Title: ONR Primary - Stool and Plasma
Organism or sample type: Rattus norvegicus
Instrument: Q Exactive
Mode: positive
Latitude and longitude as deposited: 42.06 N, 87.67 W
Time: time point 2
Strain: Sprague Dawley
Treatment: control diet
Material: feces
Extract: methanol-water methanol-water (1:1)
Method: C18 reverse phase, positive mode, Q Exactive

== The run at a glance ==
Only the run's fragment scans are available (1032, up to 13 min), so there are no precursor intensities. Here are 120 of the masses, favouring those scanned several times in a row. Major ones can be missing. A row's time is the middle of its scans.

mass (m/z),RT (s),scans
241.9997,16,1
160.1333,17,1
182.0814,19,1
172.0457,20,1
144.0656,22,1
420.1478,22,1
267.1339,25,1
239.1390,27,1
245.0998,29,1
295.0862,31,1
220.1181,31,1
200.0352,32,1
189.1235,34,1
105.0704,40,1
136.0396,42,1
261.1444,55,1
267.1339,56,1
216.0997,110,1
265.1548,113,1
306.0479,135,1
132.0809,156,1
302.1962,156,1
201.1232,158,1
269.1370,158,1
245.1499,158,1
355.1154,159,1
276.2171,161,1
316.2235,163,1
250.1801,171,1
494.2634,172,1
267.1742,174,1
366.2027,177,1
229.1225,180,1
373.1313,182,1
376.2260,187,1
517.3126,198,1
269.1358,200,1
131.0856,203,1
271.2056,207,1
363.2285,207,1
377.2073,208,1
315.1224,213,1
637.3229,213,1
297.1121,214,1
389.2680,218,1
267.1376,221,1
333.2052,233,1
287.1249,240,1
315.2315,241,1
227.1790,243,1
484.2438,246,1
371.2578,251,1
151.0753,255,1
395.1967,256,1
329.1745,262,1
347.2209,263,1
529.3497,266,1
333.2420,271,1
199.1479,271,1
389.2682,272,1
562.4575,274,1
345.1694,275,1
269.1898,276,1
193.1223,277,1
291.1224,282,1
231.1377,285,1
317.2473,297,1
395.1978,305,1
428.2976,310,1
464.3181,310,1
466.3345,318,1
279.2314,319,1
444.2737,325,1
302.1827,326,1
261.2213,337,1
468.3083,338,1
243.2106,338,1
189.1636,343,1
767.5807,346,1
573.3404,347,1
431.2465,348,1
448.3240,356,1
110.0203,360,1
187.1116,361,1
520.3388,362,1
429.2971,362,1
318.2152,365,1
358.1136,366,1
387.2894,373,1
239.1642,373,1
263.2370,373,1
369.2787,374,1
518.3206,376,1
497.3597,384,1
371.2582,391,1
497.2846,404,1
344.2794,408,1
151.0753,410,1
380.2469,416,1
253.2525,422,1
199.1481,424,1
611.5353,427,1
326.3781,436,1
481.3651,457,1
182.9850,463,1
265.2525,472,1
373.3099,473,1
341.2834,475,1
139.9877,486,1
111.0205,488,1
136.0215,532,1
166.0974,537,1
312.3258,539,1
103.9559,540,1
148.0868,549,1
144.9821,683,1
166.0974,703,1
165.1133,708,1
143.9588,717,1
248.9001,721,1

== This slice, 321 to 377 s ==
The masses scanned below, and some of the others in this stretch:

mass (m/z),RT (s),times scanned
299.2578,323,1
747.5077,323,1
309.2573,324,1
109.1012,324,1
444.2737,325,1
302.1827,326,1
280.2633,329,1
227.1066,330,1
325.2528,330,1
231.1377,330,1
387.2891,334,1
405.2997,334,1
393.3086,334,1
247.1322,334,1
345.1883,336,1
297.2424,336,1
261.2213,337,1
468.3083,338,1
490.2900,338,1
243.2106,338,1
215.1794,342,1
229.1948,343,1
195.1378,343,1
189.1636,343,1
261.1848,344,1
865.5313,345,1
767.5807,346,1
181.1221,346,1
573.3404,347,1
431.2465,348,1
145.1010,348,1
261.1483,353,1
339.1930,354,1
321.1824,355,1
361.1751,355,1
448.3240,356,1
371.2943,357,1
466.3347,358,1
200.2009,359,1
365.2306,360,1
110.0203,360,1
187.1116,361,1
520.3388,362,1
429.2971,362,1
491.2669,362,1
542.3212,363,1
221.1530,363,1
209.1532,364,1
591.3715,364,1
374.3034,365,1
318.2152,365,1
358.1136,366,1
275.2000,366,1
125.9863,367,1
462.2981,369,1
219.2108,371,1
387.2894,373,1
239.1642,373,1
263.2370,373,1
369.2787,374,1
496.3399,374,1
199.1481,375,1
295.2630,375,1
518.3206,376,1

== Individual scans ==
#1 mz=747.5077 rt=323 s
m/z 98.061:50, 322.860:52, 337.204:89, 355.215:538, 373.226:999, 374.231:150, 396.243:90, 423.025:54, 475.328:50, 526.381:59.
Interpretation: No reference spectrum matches. Candidate ion formulas, none certain: C42H72N2O7P+, score 0.14. Small ions: 98.061 C5H8NO+.

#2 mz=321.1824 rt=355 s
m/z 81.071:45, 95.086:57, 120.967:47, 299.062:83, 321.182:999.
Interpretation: Composition C20H26NaO2+; not identified further. Another ion of the same compound would help confirm this.

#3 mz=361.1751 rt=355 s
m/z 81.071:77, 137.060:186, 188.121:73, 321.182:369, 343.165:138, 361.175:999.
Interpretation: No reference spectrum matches. No confident formula. Mass differences fit H2O to 343.165. Small ions: 81.071 C6H9+.

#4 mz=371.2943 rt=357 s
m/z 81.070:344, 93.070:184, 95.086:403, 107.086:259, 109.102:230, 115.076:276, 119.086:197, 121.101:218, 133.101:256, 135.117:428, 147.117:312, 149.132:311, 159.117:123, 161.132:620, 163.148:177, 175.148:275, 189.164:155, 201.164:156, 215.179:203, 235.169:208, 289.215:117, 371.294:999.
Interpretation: [M+H-2H2O]+ of C25H42O4; probably Methyl Deoxycholate, COC(=O)CCC(C)C1CCC2C3CCC4CC(O)CCC4(C)C3CC(O)C12C or a near isomer. Likely class: Steroids and steroid derivatives.
Fragment ions:
81.070 C6H9+
93.070 C7H9+
95.086 C7H11+
107.086 C8H11+
109.102 C8H13+
115.076 C6H11O2+
119.086 C9H11+
121.101 C9H13+
133.101 C10H13+
135.117 C10H15+
147.117 C11H15+
149.132 C11H17+
159.117 C12H15+
161.132 C12H17+
163.148 C12H19+
175.148 C13H19+ (C12H20O2 lost)
189.164 C14H21+ (C11H18O2 lost)
201.164 C15H21+ (C10H18O2 lost)
215.179 C16H23+ (C9H16O2 lost)
235.169 C15H23O2+ (C10H16 lost)
371.294 C25H39O2+ precursor
Candidates, with the chance of each:
Methyl Deoxycholate, COC(=O)CCC(C)C1CCC2C3CCC4CC(O)CCC4(C)C3CC(O)C12C as [M+H-2H2O]+, p=0.25
COC(=O)CCC(C)C1CCC2C3C(O)CC4CC(O)CCC4(C)C3CCC12C as [M+H-2H2O]+, p=0.06
COC(=O)CCC(C)C1CCC2C3CCC4C=CCCC4(C)C3CC(O)C12C as [M+H-H2O]+, p=0.05
COC(=O)CCC(C)C1CCC2C3CCC4CC(O)CCC4(C)C3C(O)CC12C as [M+H-2H2O]+, p=0.05
CC(CCC(=O)O)C1(C)CCC2C3C(O)CC4CC(O)CCC4(C)C3CCC21C as [M+H-2H2O]+, p=0.03
none of these, p=0.56

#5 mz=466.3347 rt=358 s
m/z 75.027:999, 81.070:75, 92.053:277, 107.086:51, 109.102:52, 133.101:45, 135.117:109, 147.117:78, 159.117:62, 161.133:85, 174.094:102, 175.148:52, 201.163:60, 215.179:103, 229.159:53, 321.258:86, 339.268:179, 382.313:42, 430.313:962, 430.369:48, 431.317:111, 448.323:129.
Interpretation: [M+H]+ of C27H47NO3S; a weak lead is CSCCNC(=O)CCC(C)C1CCC2C3CCC4CC(O)CCC4(C)C3CC(O)C12C or something close to it.
Fragment ions:
75.027 C3H7S+
81.070 C6H9+
92.053 C3H10NS+
107.086 C8H11+
109.102 C8H13+
133.101 C10H13+
135.117 C10H15+
147.117 C11H15+
159.117 C12H15+
161.133 C12H17+
174.094 C8H16NOS+
175.148 C13H19+
215.179 C16H23+
229.159 C16H21O+
321.258 C24H33+
339.268 C24H35O+
382.313 C23H44NOS+ (C4H4O2 lost)
430.313 C27H44NOS+ (2 H2O lost)
448.323 C27H46NO2S+ (H2O lost)
Candidates for C27H47NO3S [M+H]+, with the chance of each:
CSCCNC(=O)CCC(C)C1CCC2C3CCC4CC(O)CCC4(C)C3CC(O)C12C, p=0.25
CSCCNC(=O)CCC(C)C1CCC2C3C(O)CC4CC(O)CCC4(C)C3CCC12C, p=0.19
none of these, p=0.56

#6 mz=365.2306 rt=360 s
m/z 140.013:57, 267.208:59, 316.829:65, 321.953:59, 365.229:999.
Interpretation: Best ion formula, uncertain: C19H34NaO5+. Another ion of the same compound would help confirm this.

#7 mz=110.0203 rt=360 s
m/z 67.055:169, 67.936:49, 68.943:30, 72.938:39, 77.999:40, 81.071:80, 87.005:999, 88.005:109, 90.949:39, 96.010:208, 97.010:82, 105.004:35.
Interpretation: Reads as inorganic or metal-containing ion. This scan alone may not settle the call.

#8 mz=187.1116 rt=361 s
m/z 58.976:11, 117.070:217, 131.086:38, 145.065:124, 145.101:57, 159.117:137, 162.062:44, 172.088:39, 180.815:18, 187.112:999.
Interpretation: Composition C13H15O+; not identified further.
Fragment ions:
117.070 C9H9+ (C4H6O lost)
131.086 C10H11+ (C3H4O lost)
145.065 C10H9O+ (C3H6 lost)
145.101 C11H13+ (C2H2O lost)
159.117 C12H15+ (CO lost)
172.088 C12H12O+•
187.112 C13H15O+ precursor

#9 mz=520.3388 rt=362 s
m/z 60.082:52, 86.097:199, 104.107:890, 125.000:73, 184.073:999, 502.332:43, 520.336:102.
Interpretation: Level 3: LPC 18:2 | C26H50NO7P | [M+H]+. The chain is known only by its carbons and double bonds.
Fragment ions:
60.082 C3H10N+
86.097 C5H12N+
104.107 C5H14NO+
125.000 C2H6O4P+
184.073 C5H15NO4P+
502.332 C26H49NO6P+ (H2O lost)
520.336 C26H51NO7P+ precursor

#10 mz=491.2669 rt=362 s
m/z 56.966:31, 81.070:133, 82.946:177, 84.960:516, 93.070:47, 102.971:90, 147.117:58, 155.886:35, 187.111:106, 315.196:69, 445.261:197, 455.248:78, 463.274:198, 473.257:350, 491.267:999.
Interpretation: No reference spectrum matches. Candidate ion formulas, none certain: C26H45KO4P+, score 0.39. Mass differences fit H2O to 473.257, CO to 463.274, 2 H2O to 455.248. Small ions: 147.117 C11H15+, 93.070 C7H9+, 81.070 C6H9+.

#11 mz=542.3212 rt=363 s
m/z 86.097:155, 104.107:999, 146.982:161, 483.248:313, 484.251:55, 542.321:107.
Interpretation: Comes out with scan 9, and together they fit one molecule, C26H50NO7P, as [M+H]+ there and [M+Na]+ here. That would make the ion C26H50NNaO7P+.
Fragment ions:
86.097 C5H12N+
104.107 C5H14NO+
146.982 C2H5NaO4P+
483.248 C23H41NaO7P+ (C3H9N lost)
542.321 C26H50NNaO7P+ precursor

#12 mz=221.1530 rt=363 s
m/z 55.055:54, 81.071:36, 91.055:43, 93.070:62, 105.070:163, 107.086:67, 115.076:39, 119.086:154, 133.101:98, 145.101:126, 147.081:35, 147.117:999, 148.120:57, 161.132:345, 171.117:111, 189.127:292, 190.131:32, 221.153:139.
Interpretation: Composition C14H21O2+; not identified further.
Fragment ions:
55.055 C4H7+ (C10H14O2 lost)
91.055 C7H7+ (C7H14O2 lost)
93.070 C7H9+ (C7H12O2 lost)
105.070 C8H9+ (C6H12O2 lost)
107.086 C8H11+ (C6H10O2 lost)
119.086 C9H11+ (C5H10O2 lost)
133.101 C10H13+ (C4H8O2 lost)
145.101 C11H13+ (C3H8O2 lost)
147.117 C11H15+ (C3H6O2 lost)
161.132 C12H17+ (C2H4O2 lost)
171.117 C13H15+
189.127 C13H17O+ (CH4O lost)
221.153 C14H21O2+ precursor

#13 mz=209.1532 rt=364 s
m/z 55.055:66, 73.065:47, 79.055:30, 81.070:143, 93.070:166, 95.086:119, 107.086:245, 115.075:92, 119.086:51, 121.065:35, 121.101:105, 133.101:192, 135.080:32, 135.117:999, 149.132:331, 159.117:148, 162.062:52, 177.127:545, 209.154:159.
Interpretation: Composition C13H21O2+; not identified further.
Fragment ions:
55.055 C4H7+ (C9H14O2 lost)
73.065 C4H9O+ (C9H12O lost)
81.070 C6H9+ (C7H12O2 lost)
93.070 C7H9+ (C6H12O2 lost)
95.086 C7H11+ (C6H10O2 lost)
107.086 C8H11+ (C5H10O2 lost)
115.075 C6H11O2+ (C7H10 lost)
119.086 C9H11+ (C4H10O2 lost)
121.101 C9H13+ (C4H8O2 lost)
133.101 C10H13+ (C3H8O2 lost)
135.117 C10H15+ (C3H6O2 lost)
149.132 C11H17+ (C2H4O2 lost)
159.117 C12H15+
177.127 C12H17O+ (CH4O lost)
209.154 C13H21O2+ precursor

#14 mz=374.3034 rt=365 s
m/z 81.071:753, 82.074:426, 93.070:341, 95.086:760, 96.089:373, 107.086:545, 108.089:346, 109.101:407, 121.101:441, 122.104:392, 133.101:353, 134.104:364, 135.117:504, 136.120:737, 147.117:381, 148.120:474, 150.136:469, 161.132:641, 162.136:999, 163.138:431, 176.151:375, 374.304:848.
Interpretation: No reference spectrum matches. No confident formula. Small ions: 161.132 C12H17+, 147.117 C11H15+, 135.117 C10H15+, 133.101 C10H13+, 121.101 C9H13+, 109.101 C8H13+, 107.086 C8H11+, 95.086 C7H11+, 93.070 C7H9+, 81.071 C6H9+.

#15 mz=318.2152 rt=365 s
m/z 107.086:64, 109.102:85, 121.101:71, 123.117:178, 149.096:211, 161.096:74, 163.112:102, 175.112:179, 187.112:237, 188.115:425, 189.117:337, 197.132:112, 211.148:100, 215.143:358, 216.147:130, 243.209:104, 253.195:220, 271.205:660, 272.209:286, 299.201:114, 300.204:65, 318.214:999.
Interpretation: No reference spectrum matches. No confident formula. Small ions: 123.117 C9H15+, 121.101 C9H13+, 109.102 C8H13+, 107.086 C8H11+.

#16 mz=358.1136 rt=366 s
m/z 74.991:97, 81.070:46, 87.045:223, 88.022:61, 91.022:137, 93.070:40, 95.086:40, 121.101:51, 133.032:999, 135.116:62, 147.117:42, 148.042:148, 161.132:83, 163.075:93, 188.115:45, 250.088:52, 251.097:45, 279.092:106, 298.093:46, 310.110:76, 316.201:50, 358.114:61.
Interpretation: Best ion formula, uncertain: C16H24NO4S2+.
Fragment ions:
74.991 C2H3OS+
81.070 C6H9+
87.045 C4H7O2+
88.022 C3H6NS+
91.022 C3H7OS+
93.070 C7H9+
95.086 C7H11+
121.101 C9H13+
133.032 C5H9O2S+
135.116 C10H15+
147.117 C11H15+
148.042 C5H10NO2S+
161.132 C12H17+ (C4H7NO4S2 lost)
163.075 C10H11O2+ (C6H13NO2S2 lost)
279.092 C14H17NO3S+•
298.093 C14H20NO2S2+ (C2H4O2 lost)
310.110 C15H20NO4S+ (CH4S lost)
358.114 C16H24NO4S2+ precursor

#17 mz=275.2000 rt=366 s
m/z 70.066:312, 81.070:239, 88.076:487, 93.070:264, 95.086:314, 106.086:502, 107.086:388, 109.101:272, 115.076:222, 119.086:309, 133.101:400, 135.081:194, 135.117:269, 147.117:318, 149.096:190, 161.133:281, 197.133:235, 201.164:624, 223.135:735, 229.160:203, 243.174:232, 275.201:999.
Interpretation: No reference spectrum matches. No confident formula. Mass differences fit CH4O to 243.174. Small ions: 161.133 C12H17+, 147.117 C11H15+, 135.117 C10H15+, 135.081 C9H11O+, 133.101 C10H13+, 119.086 C9H11+, 115.076 C6H11O2+, 109.101 C8H13+, 107.086 C8H11+, 95.086 C7H11+, 93.070 C7H9+, 81.070 C6H9+, 70.066 C4H8N+. Possible markers: 70.066 (proline immonium).

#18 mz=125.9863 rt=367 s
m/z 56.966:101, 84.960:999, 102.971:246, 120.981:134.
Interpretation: Likely calcium adduct ion: CaC3H4NO2+.

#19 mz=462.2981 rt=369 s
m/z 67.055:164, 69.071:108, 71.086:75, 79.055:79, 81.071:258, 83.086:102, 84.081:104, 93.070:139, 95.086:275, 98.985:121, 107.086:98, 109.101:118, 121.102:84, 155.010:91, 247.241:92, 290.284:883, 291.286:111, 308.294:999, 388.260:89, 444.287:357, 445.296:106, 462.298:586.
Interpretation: Likely the lipid LPE O-18:3 (C23H44NO6P, [M+H]+).
Fragment ions:
67.055 C5H7+
69.071 C5H9+
71.086 C5H11+
79.055 C6H7+
81.071 C6H9+
83.086 C6H11+
84.081 C5H10N+
93.070 C7H9+
95.086 C7H11+
98.985 H4O4P+
107.086 C8H11+
109.101 C8H13+
121.102 C9H13+
155.010 C3H8O5P+
290.284 C20H36N+ (C3H9O6P lost)
308.294 C20H38NO+ (C3H7O5P lost)
388.260 C20H39NO4P+ (C3H6O2 lost)
444.287 C23H43NO5P+ (H2O lost)
462.298 C23H45NO6P+ precursor

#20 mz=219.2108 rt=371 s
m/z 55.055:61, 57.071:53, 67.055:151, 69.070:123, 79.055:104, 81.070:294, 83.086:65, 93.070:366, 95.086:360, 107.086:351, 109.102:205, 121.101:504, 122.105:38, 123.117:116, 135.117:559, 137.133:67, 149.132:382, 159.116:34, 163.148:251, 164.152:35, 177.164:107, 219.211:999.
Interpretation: Composition C16H27+; not identified further.
Fragment ions:
55.055 C4H7+ (C12H20 lost)
57.071 C4H9+ (C12H18 lost)
67.055 C5H7+ (C11H20 lost)
69.070 C5H9+ (C11H18 lost)
79.055 C6H7+ (C10H20 lost)
81.070 C6H9+ (C10H18 lost)
83.086 C6H11+ (C10H16 lost)
93.070 C7H9+ (C9H18 lost)
95.086 C7H11+ (C9H16 lost)
107.086 C8H11+ (C8H16 lost)
109.102 C8H13+ (C8H14 lost)
121.101 C9H13+ (C7H14 lost)
123.117 C9H15+ (C7H12 lost)
135.117 C10H15+ (C6H12 lost)
137.133 C10H17+ (C6H10 lost)
149.132 C11H17+ (C5H10 lost)
163.148 C12H19+ (C4H8 lost)
177.164 C13H21+ (C3H6 lost)
219.211 C16H27+ precursor

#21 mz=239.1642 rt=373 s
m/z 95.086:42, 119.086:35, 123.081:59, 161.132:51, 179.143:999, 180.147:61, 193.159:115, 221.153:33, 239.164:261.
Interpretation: Composition C14H23O3+; not identified further.
Fragment ions:
95.086 C7H11+ (C7H12O3 lost)
123.081 C8H11O+ (C6H12O2 lost)
161.132 C12H17+ (C2H6O3 lost)
179.143 C12H19O+ (C2H4O2 lost)
193.159 C13H21O+ (CH2O2 lost)
239.164 C14H23O3+ precursor

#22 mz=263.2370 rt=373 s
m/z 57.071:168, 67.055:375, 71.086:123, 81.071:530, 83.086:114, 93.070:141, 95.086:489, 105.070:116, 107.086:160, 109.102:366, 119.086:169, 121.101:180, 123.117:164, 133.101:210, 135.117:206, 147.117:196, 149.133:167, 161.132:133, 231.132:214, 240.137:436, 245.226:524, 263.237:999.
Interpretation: Composition C18H31O+; not identified further. Likely class: Fatty Acyls.
Fragment ions:
57.071 C4H9+
67.055 C5H7+ (C13H24O lost)
71.086 C5H11+ (C13H20O lost)
81.071 C6H9+ (C12H22O lost)
83.086 C6H11+ (C12H20O lost)
93.070 C7H9+ (C11H22O lost)
95.086 C7H11+ (C11H20O lost)
105.070 C8H9+ (C10H22O lost)
107.086 C8H11+ (C10H20O lost)
109.102 C8H13+ (C10H18O lost)
119.086 C9H11+ (C9H20O lost)
121.101 C9H13+ (C9H18O lost)
123.117 C9H15+ (C9H16O lost)
133.101 C10H13+ (C8H18O lost)
135.117 C10H15+ (C8H16O lost)
147.117 C11H15+ (C7H16O lost)
149.133 C11H17+ (C7H14O lost)
161.132 C12H17+ (C6H14O lost)
245.226 C18H29+ (H2O lost)
263.237 C18H31O+ precursor

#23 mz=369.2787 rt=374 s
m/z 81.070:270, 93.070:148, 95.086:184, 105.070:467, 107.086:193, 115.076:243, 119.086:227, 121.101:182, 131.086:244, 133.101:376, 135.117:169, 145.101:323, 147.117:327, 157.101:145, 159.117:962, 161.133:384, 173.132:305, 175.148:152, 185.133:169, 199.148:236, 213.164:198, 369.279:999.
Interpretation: Composition C25H37O2+; not identified further. Likely class: Steroids and steroid derivatives.
Fragment ions:
81.070 C6H9+
93.070 C7H9+
95.086 C7H11+
105.070 C8H9+
107.086 C8H11+
115.076 C6H11O2+
119.086 C9H11+
121.101 C9H13+
131.086 C10H11+
133.101 C10H13+
135.117 C10H15+
145.101 C11H13+
147.117 C11H15+
157.101 C12H13+
159.117 C12H15+
161.133 C12H17+
173.132 C13H17+ (C12H20O2 lost)
175.148 C13H19+ (C12H18O2 lost)
185.133 C14H17+ (C11H20O2 lost)
199.148 C15H19+ (C10H18O2 lost)
213.164 C16H21+ (C9H16O2 lost)
369.279 C25H37O2+ precursor

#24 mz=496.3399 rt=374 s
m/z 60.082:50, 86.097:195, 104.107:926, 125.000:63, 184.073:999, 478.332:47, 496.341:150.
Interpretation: Lipid: LPC 16:0 (C24H50NO7P, [M+H]+).
Fragment ions:
60.082 C3H10N+
86.097 C5H12N+
104.107 C5H14NO+
125.000 C2H6O4P+
184.073 C5H15NO4P+
478.332 C24H49NO6P+ (H2O lost)
496.341 C24H51NO7P+ precursor

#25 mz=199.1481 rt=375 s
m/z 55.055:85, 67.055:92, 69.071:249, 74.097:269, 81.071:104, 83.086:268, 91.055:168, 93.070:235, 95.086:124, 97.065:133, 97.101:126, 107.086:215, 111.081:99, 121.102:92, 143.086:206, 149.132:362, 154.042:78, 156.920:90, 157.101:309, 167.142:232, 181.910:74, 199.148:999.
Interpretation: Composition C15H19+; not identified further.
Fragment ions:
55.055 C4H7+ (C11H12 lost)
67.055 C5H7+ (C10H12 lost)
69.071 C5H9+ (C10H10 lost)
81.071 C6H9+ (C9H10 lost)
83.086 C6H11+ (C9H8 lost)
91.055 C7H7+ (C8H12 lost)
93.070 C7H9+ (C8H10 lost)
95.086 C7H11+ (C8H8 lost)
97.101 C7H13+ (C8H6 lost)
107.086 C8H11+ (C7H8 lost)
121.102 C9H13+ (C6H6 lost)
143.086 C11H11+ (C4H8 lost)
149.132 C11H17+ (C4H2 lost)
157.101 C12H13+ (C3H6 lost)
199.148 C15H19+ precursor

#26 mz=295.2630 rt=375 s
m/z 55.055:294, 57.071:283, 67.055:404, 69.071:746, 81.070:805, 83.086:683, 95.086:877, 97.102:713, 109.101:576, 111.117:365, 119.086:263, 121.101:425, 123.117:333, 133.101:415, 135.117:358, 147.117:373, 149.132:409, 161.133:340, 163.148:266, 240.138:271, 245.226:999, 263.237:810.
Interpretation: Tentatively the lipid FA 18:1;O methyl ester (C19H36O3, [M+H-H2O]+).
Fragment ions:
55.055 C4H7+
57.071 C4H9+
67.055 C5H7+
69.071 C5H9+
81.070 C6H9+
83.086 C6H11+
95.086 C7H11+
97.102 C7H13+ (C12H22O2 lost)
109.101 C8H13+ (C11H22O2 lost)
111.117 C8H15+ (C11H20O2 lost)
119.086 C9H11+
121.101 C9H13+ (C10H22O2 lost)
123.117 C9H15+ (C10H20O2 lost)
133.101 C10H13+
135.117 C10H15+ (C9H20O2 lost)
147.117 C11H15+
149.132 C11H17+ (C8H18O2 lost)
161.133 C12H17+
163.148 C12H19+ (C7H16O2 lost)
245.226 C18H29+
263.237 C18H31O+ (CH4O lost)

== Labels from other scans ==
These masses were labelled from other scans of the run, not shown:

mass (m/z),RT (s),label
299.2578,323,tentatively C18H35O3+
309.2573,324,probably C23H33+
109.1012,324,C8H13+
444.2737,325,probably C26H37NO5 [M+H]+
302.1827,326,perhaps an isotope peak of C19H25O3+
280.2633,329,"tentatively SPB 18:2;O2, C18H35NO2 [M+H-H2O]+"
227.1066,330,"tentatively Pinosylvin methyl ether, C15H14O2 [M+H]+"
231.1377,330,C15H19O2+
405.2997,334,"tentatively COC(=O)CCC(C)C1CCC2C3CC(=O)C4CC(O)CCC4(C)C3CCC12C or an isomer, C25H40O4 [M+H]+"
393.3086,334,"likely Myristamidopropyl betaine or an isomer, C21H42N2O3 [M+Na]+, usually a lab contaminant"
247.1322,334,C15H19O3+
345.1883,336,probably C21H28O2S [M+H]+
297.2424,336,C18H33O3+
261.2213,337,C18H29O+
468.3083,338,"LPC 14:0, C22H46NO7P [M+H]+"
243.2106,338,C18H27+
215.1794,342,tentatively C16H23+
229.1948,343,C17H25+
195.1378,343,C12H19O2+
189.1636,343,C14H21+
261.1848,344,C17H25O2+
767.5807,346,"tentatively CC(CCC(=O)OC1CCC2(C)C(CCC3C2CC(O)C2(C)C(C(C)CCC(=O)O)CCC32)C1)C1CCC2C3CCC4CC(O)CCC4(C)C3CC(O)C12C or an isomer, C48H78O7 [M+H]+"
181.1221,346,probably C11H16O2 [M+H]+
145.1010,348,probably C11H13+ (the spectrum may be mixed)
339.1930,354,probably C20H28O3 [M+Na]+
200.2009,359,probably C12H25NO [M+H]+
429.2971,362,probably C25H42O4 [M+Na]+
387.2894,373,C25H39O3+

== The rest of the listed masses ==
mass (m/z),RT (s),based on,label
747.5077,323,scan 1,not assigned
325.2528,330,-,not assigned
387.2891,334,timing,probably [M+H-H2O]+ of the molecule that gives 405.2997 (C25H40O4)
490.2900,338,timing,probably [M+Na]+ of the molecule that gives 468.3083 (LPC 14:0)
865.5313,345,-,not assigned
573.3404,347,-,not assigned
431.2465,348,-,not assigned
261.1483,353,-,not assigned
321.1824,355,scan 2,probably C20H26NaO2+
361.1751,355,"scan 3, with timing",probably [M+2Na-H]+ of the molecule that gives 339.1930 (C20H28O3)
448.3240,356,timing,probably [M+H-H2O]+ of the molecule that gives 466.3347 (C27H47NO3S)
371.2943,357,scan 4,"likely Methyl Deoxycholate or an isomer, C25H42O4 [M+H-2H2O]+"
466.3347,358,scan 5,"tentatively CSCCNC(=O)CCC(C)C1CCC2C3CCC4CC(O)CCC4(C)C3CC(O)C12C or an isomer, C27H47NO3S [M+H]+"
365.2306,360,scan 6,tentatively C19H34NaO5+
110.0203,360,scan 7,probably an inorganic or metal-containing ion
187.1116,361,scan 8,C13H15O+
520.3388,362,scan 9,"LPC 18:2, C26H50NO7P [M+H]+"
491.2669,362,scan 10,not assigned
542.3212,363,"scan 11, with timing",probably [M+Na]+ of the molecule that gives 520.3388 (LPC 18:2)
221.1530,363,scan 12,C14H21O2+
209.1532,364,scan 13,C13H21O2+
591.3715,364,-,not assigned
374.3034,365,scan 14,not assigned
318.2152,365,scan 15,not assigned
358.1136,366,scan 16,tentatively C16H24NO4S2+
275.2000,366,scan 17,not assigned
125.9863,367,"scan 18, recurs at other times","probably a calcium adduct ion (perhaps background, or a peak's tail)"
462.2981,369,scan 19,"likely LPE O-18:3, C23H44NO6P [M+H]+"
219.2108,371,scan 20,C16H27+
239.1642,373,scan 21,C14H23O3+
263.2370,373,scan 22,C18H31O+
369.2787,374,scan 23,C25H37O2+
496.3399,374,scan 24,"LPC 16:0, C24H50NO7P [M+H]+"
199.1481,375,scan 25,C15H19+
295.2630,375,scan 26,"tentatively FA 18:1;O methyl ester, C19H36O3 [M+H-H2O]+"
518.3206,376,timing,probably [M+Na]+ of the molecule that gives 496.3399 (LPC 16:0)

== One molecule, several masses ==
- At 334 s, 2 masses probably come from one molecule, tentatively COC(=O)CCC(C)C1CCC2C3CC(=O)C4CC(O)CCC4(C)C3CCC12C or an isomer (C25H40O4): 405.2997 [M+H]+ and 387.2891 [M+H-H2O]+.
- At 338 s, 2 masses probably come from one molecule, LPC 14:0 (C22H46NO7P): 468.3083 [M+H]+ and 490.2900 [M+Na]+.
- At 354 s, 2 masses probably come from one molecule, C20H28O3: 339.1930 [M+Na]+ and 361.1751 [M+2Na-H]+.
- At 358 s, 2 masses probably come from one molecule, tentatively CSCCNC(=O)CCC(C)C1CCC2C3CCC4CC(O)CCC4(C)C3CC(O)C12C or an isomer (C27H47NO3S): 466.3347 [M+H]+ and 448.3240 [M+H-H2O]+.
- At 362 s, 2 masses probably come from one molecule, LPC 18:2 (C26H50NO7P): 520.3388 [M+H]+ and 542.3212 [M+Na]+.
- At 374 s, 2 masses probably come from one molecule, LPC 16:0 (C24H50NO7P): 496.3399 [M+H]+ and 518.3206 [M+Na]+.